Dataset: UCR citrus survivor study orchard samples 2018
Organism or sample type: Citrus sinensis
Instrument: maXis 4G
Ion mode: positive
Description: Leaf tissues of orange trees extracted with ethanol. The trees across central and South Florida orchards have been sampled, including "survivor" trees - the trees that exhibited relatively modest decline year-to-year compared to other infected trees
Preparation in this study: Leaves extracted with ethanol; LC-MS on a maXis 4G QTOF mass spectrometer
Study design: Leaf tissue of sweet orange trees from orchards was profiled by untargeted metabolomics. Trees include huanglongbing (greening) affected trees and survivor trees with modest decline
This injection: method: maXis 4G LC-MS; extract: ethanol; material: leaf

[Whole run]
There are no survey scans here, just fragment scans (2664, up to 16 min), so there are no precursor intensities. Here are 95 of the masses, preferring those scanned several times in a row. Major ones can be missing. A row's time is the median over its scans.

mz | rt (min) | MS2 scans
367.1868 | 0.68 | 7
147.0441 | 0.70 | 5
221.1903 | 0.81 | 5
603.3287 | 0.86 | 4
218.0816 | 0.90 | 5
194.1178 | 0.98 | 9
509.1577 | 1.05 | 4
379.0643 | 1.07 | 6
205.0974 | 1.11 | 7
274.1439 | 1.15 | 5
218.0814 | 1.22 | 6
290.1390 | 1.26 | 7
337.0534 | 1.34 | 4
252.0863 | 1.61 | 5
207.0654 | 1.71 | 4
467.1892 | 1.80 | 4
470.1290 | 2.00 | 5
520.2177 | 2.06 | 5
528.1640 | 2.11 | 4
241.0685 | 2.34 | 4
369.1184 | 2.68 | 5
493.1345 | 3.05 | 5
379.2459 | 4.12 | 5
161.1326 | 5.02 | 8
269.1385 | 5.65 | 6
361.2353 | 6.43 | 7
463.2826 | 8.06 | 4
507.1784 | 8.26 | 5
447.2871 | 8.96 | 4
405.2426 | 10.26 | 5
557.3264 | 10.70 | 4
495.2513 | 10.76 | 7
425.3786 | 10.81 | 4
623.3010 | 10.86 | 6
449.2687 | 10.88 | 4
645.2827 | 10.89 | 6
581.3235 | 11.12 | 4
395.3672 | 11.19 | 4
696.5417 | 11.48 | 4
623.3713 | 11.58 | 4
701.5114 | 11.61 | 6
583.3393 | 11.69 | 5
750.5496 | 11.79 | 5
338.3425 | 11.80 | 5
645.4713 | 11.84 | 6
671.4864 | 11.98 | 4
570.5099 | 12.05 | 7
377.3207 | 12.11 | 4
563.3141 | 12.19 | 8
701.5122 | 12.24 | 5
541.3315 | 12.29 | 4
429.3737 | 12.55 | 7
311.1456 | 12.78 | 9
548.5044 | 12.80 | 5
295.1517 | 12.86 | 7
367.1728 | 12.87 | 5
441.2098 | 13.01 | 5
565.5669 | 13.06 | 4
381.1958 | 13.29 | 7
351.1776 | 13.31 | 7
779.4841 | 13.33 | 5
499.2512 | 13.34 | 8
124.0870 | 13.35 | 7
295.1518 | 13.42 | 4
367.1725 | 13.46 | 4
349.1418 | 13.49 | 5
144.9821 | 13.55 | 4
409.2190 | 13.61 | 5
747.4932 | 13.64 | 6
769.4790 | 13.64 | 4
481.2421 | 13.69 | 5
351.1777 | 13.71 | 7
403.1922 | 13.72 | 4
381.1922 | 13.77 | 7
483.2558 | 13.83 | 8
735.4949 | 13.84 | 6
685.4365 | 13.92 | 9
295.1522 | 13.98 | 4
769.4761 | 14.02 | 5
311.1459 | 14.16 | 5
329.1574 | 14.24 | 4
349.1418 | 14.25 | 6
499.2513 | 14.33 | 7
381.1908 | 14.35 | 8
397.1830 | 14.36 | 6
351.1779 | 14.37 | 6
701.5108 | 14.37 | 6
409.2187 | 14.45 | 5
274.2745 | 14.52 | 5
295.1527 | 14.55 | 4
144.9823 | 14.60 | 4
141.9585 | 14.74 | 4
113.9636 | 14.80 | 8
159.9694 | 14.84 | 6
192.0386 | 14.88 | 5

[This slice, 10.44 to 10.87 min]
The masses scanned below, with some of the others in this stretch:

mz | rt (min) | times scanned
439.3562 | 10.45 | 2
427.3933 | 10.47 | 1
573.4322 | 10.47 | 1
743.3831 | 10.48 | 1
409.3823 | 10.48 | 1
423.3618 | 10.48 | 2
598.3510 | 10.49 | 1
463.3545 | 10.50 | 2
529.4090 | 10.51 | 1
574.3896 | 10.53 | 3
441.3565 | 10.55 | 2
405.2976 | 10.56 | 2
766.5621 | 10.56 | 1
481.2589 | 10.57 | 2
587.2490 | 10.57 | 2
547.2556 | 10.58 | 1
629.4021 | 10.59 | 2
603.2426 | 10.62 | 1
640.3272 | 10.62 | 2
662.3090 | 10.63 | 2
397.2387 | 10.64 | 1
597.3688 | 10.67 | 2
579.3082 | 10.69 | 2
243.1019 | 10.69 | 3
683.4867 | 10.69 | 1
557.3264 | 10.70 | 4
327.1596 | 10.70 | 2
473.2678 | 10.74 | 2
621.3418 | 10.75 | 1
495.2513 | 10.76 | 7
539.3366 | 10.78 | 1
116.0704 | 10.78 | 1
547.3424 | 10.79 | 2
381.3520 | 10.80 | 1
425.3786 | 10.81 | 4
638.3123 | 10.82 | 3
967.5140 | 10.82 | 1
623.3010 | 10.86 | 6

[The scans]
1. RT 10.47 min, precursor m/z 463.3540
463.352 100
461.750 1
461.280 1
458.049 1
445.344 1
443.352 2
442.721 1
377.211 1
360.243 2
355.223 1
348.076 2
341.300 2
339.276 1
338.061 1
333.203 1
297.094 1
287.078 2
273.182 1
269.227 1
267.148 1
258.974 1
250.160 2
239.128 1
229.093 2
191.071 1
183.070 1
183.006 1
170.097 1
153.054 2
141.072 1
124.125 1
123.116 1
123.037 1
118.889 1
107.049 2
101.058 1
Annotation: Best ion formula, uncertain: C30H48NaO2+. Another ion of the same compound would help confirm this.

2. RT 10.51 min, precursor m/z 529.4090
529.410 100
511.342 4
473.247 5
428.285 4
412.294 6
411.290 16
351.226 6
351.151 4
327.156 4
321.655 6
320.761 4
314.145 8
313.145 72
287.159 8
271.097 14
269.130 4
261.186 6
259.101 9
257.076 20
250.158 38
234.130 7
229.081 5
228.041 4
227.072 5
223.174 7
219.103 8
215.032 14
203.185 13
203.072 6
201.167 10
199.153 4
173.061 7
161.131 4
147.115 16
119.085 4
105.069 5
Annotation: Fragments with one fitting formula: 119.085 C9H11+, 105.069 C8H9+.

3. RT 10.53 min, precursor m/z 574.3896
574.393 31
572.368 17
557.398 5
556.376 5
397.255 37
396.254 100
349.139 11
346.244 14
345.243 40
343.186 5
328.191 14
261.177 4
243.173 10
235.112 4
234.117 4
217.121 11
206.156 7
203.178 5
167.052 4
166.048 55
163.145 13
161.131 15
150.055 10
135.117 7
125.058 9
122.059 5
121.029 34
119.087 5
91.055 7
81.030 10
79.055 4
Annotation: Fragments with one fitting formula: 135.117 C10H15+, 91.055 C7H7+.

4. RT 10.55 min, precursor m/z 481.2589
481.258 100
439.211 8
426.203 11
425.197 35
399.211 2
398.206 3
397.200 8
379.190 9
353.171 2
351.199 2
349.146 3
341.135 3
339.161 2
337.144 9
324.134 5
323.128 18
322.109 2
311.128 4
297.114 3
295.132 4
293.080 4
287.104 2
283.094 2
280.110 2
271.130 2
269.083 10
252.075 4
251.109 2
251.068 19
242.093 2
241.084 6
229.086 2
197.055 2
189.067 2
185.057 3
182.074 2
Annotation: Neutral losses: C3H6 to 439.211, C4H8 to 425.197.

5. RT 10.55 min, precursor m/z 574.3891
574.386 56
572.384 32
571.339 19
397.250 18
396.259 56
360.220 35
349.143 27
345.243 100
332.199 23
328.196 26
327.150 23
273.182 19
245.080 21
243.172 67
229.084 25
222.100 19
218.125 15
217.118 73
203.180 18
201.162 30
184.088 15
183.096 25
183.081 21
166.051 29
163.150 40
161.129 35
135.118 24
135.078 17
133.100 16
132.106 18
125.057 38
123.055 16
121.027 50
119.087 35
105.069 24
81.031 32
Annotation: Fragments with one fitting formula: 161.129 C7H17N2O2+, 123.055 C6H7N2O+.

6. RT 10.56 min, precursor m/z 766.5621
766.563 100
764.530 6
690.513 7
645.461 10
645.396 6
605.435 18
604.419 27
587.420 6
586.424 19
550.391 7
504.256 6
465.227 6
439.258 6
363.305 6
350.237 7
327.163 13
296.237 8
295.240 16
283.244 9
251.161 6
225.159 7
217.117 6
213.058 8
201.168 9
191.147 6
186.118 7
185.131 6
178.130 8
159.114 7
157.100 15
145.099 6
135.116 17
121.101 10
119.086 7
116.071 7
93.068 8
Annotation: Fragments with one fitting formula: 121.101 C9H13+, 119.086 C9H11+, 116.071 C5H10NO2+.

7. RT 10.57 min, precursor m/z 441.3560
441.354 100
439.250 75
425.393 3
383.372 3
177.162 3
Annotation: Best ion formula, uncertain: C24H50NaO5+. Another ion of the same compound would help confirm this.

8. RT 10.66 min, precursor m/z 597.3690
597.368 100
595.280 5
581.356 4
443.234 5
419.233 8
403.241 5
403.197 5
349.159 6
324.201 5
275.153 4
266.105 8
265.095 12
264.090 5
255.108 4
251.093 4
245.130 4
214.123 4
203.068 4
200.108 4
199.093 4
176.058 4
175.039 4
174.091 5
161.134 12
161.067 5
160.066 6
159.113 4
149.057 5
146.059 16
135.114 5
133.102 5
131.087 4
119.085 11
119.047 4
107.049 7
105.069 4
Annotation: Fragments with one fitting formula: 159.113 C7H15N2O2+, 119.085 C9H11+, 107.049 C7H7O+.

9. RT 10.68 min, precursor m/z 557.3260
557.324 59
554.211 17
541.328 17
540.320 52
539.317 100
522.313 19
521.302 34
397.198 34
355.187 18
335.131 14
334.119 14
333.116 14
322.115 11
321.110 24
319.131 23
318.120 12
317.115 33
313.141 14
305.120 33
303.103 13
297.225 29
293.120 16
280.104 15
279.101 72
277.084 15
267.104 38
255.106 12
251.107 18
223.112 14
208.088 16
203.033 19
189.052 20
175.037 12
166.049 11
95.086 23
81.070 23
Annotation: Fragments with one fitting formula: 95.086 C7H11+, 81.070 C6H9+.

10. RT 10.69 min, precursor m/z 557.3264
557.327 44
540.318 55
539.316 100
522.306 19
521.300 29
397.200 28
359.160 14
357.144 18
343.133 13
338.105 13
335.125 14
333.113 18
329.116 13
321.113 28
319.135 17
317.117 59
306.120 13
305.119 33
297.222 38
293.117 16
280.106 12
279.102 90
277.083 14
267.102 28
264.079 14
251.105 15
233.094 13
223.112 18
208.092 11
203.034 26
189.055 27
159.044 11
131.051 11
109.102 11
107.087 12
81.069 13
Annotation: Neutral losses: H2O to 539.316. Fragments with one fitting formula: 109.102 C8H13+, 81.069 C6H9+.

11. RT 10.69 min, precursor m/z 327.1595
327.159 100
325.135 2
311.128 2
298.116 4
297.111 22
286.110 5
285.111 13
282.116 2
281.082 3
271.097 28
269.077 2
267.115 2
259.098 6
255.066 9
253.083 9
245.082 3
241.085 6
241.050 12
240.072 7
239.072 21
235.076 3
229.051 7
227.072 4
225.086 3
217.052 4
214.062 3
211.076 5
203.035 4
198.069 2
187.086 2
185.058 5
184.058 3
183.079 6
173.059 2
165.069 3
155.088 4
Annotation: Composition C20H23O4+; not identified further. A better scan would help confirm this.

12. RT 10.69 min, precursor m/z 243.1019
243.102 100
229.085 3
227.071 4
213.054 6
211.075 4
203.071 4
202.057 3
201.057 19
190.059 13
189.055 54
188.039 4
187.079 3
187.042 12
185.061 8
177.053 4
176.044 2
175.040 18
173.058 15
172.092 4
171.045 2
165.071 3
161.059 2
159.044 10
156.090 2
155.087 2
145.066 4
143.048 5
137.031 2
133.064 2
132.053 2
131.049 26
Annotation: Composition C15H15O3+; not identified further. A better scan would help confirm this. Confidence 0.97.
Annotated peaks: 243.102 C15H15O3+ precursor; 213.054 C13H9O3+ loss of C2H6; 211.075 C14H11O2+ loss of CH4O; 203.071 C12H11O3+ loss of C3H4; 189.055 C11H9O3+ loss of C4H6; 175.040 C10H7O3+ loss of C5H8; 171.045 C11H7O2+ loss of C4H8O; 165.071 C13H9+ loss of C2H6O3; 161.059 C10H9O2+ loss of C5H6O; 159.044 C10H7O2+ loss of C5H8O; 143.048 C10H7O+; 133.064 C9H9O+; 131.049 C9H7O+
Candidates for C15H16O4 [M+H-H2O]+, with the chance of each: Micromarin F, COc1ccc2ccc(=O)oc2c1CC=C(C)CO 0.08; Auraptenol, C=C(C)C(O)Cc1c(OC)ccc2ccc(=O)oc12 0.03; none of these 0.89

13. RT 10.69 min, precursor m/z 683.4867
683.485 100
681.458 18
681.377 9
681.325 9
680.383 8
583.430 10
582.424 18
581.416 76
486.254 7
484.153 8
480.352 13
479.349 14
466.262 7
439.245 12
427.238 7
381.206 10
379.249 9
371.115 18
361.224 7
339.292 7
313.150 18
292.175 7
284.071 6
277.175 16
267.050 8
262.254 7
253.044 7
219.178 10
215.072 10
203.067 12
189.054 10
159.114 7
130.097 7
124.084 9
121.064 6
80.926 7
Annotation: Best ion formula, uncertain: C40H68NaO7+.

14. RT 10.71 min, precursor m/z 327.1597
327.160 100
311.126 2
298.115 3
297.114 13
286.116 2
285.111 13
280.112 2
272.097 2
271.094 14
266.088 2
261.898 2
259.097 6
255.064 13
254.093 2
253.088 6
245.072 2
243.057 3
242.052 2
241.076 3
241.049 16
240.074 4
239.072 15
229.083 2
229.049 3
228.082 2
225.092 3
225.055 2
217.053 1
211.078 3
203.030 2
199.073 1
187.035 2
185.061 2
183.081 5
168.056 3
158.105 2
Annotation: Composition C20H23O4+; not identified further. A better scan would help confirm this.

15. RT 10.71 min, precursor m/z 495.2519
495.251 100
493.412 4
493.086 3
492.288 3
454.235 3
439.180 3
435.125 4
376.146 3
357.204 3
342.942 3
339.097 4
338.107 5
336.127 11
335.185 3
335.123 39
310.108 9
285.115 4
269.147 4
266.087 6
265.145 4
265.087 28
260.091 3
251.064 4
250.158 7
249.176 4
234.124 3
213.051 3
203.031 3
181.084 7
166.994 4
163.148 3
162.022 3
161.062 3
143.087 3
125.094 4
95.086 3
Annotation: Fragments with one fitting formula: 163.148 C12H19+, 95.086 C7H11+.

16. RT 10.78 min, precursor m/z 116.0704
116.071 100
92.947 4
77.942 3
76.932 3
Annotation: Best ion formula, uncertain: C5H10NO2+.

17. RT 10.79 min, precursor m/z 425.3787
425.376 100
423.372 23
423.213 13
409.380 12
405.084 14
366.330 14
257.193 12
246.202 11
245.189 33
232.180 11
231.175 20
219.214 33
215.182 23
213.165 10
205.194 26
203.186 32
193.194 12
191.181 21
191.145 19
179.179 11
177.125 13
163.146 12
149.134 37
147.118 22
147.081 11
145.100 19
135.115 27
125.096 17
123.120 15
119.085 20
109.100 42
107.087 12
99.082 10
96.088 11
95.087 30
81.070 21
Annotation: Composition C30H49O+; not identified further.

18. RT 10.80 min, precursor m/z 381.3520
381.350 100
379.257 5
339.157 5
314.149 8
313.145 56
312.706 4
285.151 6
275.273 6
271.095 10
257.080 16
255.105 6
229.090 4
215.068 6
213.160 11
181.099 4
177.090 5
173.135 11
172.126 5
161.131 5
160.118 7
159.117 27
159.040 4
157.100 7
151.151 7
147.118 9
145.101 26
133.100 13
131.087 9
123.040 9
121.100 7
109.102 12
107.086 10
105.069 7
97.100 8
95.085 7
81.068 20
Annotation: Best ion formula, uncertain: C28H45+. A better scan would help confirm this.

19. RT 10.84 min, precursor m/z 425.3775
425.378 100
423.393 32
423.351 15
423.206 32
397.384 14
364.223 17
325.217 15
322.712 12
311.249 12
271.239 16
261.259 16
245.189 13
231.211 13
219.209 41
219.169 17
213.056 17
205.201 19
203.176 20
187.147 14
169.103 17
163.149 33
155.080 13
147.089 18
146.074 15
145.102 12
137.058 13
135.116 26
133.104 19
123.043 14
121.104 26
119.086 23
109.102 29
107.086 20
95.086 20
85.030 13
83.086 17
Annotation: Best ion formula, uncertain: C30H49O+. Some main peaks are unassigned, so the spectrum may be mixed.

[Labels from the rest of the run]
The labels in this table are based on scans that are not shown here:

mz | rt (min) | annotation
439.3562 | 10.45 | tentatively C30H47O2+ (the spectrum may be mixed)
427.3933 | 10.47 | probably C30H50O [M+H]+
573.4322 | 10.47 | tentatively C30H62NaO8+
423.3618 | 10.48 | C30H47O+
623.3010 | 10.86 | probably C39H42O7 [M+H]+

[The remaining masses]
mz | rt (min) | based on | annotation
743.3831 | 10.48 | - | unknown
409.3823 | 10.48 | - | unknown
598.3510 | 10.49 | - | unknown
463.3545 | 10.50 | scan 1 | tentatively C30H48NaO2+
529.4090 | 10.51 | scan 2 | unknown
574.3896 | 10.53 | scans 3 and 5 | unknown
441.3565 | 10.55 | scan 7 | tentatively C24H50NaO5+
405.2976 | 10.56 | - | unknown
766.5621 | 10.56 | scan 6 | unknown
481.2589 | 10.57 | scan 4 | unknown
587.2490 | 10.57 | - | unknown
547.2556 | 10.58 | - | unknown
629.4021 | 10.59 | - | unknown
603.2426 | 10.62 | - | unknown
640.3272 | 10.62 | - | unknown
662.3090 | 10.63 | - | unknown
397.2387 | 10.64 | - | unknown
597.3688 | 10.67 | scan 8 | unknown
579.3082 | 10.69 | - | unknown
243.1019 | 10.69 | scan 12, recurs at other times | probably C15H15O3+ (perhaps background, or a peak's tail)
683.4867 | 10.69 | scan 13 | tentatively C40H68NaO7+
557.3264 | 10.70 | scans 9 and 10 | unknown
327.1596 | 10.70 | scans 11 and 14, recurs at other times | probably C20H23O4+ (perhaps background, or a peak's tail)
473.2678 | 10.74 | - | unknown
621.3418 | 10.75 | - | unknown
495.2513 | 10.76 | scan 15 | unknown
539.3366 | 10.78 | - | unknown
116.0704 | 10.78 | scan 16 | tentatively C5H10NO2+
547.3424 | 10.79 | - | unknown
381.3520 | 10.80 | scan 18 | tentatively C28H45+
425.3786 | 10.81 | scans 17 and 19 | probably C30H49O+
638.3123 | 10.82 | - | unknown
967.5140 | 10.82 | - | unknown